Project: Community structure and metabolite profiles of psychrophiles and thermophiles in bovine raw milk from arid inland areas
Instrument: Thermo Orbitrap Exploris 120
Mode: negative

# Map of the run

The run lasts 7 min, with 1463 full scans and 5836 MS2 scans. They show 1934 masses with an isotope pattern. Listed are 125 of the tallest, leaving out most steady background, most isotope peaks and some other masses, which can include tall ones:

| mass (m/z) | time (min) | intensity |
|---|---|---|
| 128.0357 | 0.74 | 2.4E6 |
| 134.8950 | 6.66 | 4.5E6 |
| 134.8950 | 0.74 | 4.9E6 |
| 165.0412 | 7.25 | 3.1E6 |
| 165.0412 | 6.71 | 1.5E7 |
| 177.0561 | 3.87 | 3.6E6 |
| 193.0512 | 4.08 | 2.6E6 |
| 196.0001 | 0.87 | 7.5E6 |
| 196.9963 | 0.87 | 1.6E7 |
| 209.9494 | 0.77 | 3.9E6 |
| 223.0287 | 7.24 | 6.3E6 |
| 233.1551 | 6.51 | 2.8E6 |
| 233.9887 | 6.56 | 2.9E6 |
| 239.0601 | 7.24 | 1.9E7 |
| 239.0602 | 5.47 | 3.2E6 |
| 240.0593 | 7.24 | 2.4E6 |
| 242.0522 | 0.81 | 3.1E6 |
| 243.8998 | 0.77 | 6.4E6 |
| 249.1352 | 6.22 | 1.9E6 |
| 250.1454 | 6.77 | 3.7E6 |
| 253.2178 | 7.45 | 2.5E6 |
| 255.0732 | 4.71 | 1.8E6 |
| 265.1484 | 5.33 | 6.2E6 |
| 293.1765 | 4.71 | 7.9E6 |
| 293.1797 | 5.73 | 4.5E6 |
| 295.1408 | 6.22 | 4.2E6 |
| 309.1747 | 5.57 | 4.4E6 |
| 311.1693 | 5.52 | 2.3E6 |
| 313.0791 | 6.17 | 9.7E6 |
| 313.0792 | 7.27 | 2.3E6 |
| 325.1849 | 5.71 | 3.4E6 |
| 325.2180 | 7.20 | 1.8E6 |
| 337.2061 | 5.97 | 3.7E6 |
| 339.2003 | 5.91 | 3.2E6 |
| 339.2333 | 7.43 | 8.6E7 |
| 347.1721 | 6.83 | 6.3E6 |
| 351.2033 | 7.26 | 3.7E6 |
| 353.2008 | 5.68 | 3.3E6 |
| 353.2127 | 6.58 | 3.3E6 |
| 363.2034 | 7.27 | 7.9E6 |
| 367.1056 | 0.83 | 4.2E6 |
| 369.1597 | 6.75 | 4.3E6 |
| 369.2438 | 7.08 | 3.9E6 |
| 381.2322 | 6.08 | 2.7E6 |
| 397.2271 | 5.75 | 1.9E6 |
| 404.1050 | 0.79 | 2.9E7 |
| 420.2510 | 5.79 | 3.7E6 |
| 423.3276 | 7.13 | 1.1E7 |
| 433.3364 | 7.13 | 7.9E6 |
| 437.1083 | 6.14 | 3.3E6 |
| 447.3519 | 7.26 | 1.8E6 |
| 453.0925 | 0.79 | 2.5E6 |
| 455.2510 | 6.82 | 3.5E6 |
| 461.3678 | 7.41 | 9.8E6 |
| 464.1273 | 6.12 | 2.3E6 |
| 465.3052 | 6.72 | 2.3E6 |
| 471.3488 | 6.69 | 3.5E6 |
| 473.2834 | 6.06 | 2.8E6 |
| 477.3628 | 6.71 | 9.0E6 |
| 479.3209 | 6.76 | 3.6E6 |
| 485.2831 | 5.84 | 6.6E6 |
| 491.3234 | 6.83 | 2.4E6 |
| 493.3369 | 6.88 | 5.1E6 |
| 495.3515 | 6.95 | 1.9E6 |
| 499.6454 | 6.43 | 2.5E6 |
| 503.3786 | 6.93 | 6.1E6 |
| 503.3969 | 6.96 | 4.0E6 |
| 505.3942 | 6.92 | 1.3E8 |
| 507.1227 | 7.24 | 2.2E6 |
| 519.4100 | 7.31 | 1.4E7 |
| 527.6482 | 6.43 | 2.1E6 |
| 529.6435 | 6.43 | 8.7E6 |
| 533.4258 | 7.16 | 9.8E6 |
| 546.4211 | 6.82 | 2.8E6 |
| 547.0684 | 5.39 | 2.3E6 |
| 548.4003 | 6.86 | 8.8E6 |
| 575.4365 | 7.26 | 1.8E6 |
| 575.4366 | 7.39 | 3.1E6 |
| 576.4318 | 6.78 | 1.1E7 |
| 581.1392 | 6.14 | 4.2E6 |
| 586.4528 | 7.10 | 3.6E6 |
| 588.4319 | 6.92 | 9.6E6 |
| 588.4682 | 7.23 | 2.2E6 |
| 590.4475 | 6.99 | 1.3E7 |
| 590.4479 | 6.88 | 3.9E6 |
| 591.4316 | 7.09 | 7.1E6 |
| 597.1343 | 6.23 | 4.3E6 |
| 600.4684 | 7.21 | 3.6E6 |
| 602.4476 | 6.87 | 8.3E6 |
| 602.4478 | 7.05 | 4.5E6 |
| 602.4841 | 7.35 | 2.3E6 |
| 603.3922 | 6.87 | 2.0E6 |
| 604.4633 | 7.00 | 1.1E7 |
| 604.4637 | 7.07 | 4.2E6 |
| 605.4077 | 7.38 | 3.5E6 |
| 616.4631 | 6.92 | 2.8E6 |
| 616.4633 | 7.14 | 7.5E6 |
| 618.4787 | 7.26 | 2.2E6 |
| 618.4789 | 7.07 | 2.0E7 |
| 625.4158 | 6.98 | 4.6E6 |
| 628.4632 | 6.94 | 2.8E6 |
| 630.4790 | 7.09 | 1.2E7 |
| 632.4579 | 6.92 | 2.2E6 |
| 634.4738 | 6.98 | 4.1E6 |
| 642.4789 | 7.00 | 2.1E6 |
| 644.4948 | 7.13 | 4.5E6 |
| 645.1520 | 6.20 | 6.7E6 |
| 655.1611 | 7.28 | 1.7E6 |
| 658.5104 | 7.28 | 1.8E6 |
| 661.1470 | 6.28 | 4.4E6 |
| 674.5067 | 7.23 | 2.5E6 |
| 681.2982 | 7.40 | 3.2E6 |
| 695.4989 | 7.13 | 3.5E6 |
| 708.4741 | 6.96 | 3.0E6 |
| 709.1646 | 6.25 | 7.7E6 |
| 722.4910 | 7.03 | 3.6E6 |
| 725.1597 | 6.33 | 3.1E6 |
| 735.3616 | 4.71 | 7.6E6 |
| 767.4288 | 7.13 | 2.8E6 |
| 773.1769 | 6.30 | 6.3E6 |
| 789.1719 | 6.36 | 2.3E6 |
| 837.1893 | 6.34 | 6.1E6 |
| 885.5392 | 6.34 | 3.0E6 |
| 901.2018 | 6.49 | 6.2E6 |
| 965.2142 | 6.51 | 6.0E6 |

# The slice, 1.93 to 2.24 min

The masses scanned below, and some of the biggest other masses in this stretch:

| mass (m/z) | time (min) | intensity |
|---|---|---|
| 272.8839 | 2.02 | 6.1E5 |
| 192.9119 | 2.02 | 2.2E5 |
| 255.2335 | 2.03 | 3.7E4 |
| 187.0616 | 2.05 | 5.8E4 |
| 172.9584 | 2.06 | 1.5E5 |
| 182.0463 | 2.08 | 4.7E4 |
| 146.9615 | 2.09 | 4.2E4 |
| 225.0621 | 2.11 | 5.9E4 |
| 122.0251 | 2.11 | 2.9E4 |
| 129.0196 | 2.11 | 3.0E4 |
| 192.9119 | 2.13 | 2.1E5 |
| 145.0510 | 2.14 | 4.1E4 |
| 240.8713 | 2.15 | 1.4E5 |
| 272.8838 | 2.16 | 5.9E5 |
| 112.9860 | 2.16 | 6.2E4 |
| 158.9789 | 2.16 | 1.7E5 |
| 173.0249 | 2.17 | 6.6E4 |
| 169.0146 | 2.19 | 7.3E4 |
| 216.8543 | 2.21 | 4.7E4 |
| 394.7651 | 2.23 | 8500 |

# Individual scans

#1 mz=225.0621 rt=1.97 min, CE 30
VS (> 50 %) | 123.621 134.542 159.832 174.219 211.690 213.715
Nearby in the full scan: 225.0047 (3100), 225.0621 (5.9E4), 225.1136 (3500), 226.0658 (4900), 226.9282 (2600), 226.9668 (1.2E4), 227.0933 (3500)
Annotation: Composition C7H13O8-; not identified further. This scan alone may not settle the call. Much of the strong signal is not assigned to this ion.

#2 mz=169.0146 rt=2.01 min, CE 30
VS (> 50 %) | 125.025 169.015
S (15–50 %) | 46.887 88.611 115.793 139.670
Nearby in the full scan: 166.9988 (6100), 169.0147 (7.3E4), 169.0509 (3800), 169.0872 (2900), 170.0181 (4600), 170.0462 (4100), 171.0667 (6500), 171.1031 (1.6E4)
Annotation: Composition C7H5O5-; not identified further. This scan alone may not settle the call.
Peak formulas, by exact mass: 169.015 = precursor | 125.025 = C6H5O3-

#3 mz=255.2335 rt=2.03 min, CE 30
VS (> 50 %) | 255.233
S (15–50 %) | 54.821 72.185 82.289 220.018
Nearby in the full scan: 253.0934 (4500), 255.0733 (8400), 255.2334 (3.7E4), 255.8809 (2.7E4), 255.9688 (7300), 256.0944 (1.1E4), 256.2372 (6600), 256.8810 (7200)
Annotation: Composition C16H31O2-; not identified further. This scan alone may not settle the call. The spectrum may be mixed.

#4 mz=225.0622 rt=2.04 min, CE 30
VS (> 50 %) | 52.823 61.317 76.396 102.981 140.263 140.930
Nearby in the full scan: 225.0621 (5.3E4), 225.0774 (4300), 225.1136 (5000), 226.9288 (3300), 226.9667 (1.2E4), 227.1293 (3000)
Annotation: Composition C7H13O8-; not identified further. This scan alone may not settle the call. Much of the strong signal is not assigned to this ion.

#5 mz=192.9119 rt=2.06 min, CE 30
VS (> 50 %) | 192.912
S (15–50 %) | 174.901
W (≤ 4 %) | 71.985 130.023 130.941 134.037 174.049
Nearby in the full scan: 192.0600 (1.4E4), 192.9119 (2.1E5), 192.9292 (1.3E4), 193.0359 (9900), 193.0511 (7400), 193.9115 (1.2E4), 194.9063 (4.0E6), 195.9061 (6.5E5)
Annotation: Likely inorganic or metal-containing ion.

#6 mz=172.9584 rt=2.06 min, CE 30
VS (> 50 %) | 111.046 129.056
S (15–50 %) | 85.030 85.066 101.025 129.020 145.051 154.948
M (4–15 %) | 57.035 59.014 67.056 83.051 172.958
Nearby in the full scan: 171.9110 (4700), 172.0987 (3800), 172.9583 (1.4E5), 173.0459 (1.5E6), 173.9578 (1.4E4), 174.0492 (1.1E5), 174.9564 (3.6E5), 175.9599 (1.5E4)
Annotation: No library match. No formula scored well. Losses from the precursor: H2O to 154.948. The spectrum may be mixed.

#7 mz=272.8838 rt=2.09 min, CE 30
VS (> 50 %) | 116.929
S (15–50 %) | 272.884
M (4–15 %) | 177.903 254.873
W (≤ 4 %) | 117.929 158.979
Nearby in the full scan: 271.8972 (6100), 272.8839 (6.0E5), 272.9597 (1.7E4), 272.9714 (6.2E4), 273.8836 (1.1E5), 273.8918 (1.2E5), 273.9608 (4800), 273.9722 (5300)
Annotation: Likely inorganic or metal-containing ion.

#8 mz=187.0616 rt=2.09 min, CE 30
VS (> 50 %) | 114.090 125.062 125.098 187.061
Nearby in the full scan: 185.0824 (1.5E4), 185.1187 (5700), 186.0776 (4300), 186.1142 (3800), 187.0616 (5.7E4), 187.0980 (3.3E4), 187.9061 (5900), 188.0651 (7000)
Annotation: C8H11O5-; most likely C8H12O5 as [M-H]-. No structure assigned.

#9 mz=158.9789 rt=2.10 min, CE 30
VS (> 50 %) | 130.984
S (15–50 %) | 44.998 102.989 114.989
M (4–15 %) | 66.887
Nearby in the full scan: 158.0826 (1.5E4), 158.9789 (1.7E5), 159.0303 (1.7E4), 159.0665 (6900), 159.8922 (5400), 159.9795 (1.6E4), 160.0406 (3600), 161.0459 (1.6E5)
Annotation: Likely magnesium adduct ion: MgC3H3O6-.

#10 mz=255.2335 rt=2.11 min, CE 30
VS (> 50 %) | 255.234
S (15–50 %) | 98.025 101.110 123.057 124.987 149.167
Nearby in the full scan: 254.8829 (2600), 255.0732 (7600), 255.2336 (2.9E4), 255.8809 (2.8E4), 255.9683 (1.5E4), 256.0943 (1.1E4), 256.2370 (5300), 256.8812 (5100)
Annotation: Ion formula probably C16H31O2-. Much of the strong signal is not assigned to this ion. The spectrum may be mixed.

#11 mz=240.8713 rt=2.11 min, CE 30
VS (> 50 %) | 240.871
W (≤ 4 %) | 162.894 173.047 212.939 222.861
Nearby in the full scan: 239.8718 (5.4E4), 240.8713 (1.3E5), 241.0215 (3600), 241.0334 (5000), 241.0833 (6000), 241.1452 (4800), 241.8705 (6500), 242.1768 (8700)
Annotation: Likely inorganic or metal-containing ion.

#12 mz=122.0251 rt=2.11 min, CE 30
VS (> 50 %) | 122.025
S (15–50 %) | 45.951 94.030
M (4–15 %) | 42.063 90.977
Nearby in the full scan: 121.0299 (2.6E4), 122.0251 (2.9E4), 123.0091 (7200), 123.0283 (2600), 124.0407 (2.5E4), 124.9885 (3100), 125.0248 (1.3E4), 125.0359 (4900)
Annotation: C6H4NO2-; most likely C6H5NO2 as [M-H]-. No structure assigned.

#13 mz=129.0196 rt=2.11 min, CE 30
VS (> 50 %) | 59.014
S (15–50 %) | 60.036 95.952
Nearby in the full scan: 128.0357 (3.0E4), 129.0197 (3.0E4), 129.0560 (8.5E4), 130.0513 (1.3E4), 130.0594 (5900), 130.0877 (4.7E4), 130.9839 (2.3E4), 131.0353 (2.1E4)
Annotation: C5H5O4-; most likely C5H6O4 as [M-H]-. No structure assigned. The spectrum may be mixed.
Peak formulas, by exact mass: 59.014 = C2H3O2-

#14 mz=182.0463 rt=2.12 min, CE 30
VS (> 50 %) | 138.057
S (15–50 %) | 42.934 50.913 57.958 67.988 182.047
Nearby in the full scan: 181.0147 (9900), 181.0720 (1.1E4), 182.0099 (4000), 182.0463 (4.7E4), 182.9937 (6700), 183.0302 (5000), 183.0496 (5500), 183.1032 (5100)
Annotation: Composition C8H8NO4-; not identified further.

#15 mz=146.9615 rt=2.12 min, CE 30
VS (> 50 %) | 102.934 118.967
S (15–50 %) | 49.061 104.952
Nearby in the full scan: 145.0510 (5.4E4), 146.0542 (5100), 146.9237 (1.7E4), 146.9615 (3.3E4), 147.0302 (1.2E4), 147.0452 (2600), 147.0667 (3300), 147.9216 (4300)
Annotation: Likely inorganic or metal-containing ion. The spectrum may be mixed.

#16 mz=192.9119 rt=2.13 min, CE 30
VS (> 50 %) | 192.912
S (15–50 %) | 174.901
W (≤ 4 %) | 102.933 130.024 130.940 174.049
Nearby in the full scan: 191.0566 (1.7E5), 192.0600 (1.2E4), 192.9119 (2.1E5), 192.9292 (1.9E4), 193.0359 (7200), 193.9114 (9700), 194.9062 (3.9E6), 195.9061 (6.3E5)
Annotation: Likely inorganic or metal-containing ion.

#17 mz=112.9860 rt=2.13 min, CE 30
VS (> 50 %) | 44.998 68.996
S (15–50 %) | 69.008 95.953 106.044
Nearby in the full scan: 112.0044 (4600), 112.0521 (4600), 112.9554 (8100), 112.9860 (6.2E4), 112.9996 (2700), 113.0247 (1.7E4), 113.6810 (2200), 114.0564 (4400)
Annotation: Composition C2F3O2-; not identified further. Much of the strong signal is not assigned to this ion.

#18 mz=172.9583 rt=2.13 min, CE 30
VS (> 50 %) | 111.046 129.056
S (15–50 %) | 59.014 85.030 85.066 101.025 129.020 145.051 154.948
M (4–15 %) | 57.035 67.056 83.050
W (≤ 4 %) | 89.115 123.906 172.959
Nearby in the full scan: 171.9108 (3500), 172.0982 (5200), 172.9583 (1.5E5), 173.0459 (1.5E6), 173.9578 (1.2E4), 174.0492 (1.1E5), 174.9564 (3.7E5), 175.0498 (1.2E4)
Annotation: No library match. No formula scored well. Losses from the precursor: H2O to 154.948. The spectrum may be mixed.

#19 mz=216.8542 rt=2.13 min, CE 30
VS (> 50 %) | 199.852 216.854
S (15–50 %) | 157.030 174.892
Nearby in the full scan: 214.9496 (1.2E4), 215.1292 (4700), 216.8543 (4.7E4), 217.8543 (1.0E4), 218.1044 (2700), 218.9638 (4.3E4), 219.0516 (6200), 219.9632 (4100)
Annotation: Likely inorganic or metal-containing ion. This scan alone may not settle the call.

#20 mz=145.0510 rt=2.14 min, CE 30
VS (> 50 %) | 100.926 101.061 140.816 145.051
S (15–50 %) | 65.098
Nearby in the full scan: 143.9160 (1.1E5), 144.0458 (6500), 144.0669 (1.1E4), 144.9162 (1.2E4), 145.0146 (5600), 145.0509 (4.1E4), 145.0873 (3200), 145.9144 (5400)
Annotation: Composition C6H9O4-; not identified further. Much of the strong signal is not assigned to this ion.

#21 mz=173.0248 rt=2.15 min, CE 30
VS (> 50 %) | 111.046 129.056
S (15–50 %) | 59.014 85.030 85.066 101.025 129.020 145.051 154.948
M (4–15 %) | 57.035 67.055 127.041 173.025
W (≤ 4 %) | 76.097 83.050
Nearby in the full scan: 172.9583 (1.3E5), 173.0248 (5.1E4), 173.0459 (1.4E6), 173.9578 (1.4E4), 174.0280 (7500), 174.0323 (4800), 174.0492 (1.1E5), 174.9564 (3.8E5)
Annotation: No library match. No formula scored well. The spectrum may be mixed.

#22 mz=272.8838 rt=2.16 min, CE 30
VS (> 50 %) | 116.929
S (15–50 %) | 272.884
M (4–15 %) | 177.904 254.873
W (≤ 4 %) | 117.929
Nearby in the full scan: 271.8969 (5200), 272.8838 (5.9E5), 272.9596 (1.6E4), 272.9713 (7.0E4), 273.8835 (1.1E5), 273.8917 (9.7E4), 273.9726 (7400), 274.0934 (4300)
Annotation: Likely inorganic or metal-containing ion.

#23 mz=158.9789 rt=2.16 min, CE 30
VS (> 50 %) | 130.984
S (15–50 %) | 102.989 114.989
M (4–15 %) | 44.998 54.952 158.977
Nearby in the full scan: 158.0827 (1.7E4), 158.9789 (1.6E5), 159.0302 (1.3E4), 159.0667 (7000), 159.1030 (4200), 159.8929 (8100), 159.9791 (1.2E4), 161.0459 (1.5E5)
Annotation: Likely magnesium adduct ion: MgC3H3O6-.

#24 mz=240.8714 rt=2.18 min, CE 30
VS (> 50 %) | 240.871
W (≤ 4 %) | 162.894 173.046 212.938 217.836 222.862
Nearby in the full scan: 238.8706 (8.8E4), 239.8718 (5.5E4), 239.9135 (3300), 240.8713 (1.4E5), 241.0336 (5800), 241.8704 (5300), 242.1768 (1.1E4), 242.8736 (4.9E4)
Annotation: Likely inorganic or metal-containing ion.

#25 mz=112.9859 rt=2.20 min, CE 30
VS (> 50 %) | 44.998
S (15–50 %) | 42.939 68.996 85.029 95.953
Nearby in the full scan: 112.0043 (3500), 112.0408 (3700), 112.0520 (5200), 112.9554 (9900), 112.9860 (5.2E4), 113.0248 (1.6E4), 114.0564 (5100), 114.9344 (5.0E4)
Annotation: Composition C2F3O2-; not identified further. Much of the strong signal is not assigned to this ion.

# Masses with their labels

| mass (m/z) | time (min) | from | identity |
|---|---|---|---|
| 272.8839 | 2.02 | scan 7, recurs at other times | probably an inorganic or metal-containing ion (perhaps background, or a peak's tail) |
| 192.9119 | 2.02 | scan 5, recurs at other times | probably an inorganic or metal-containing ion (perhaps background, or a peak's tail) |
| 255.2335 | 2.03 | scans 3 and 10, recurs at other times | probably C16H31O2- (the spectrum may be mixed) (perhaps background, or a peak's tail) |
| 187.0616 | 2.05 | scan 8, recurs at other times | probably C8H12O5 [M-H]- (perhaps background, or a peak's tail) |
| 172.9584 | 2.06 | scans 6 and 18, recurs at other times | unknown (perhaps background, or a peak's tail) |
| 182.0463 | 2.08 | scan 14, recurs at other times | probably C8H8NO4- (perhaps background, or a peak's tail) |
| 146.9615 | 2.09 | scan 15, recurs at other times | probably an inorganic or metal-containing ion (perhaps background, or a peak's tail) |
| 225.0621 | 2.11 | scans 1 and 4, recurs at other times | probably C7H13O8- (the spectrum may be mixed) (perhaps background, or a peak's tail) |
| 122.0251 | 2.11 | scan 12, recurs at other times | probably C6H5NO2 [M-H]- (perhaps background, or a peak's tail) |
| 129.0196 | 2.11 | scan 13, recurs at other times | probably C5H6O4 [M-H]- (the spectrum may be mixed) (perhaps background, or a peak's tail) |
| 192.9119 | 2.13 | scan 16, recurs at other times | probably an inorganic or metal-containing ion (perhaps background, or a peak's tail) |
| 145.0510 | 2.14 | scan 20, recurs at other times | probably C6H9O4- (the spectrum may be mixed) (perhaps background, or a peak's tail) |
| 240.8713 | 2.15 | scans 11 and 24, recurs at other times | probably an inorganic or metal-containing ion (perhaps background, or a peak's tail) |
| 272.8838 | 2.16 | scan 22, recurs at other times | probably an inorganic or metal-containing ion (perhaps background, or a peak's tail) |
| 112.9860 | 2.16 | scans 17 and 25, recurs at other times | probably C2F3O2- (the spectrum may be mixed) (perhaps background, or a peak's tail) |
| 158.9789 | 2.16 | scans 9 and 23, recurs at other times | probably a magnesium adduct ion (perhaps background, or a peak's tail) |
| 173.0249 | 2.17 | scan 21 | unknown |
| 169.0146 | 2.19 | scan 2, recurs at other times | probably C7H5O5- (perhaps background, or a peak's tail) |
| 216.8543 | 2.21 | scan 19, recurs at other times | probably an inorganic or metal-containing ion (perhaps background, or a peak's tail) |
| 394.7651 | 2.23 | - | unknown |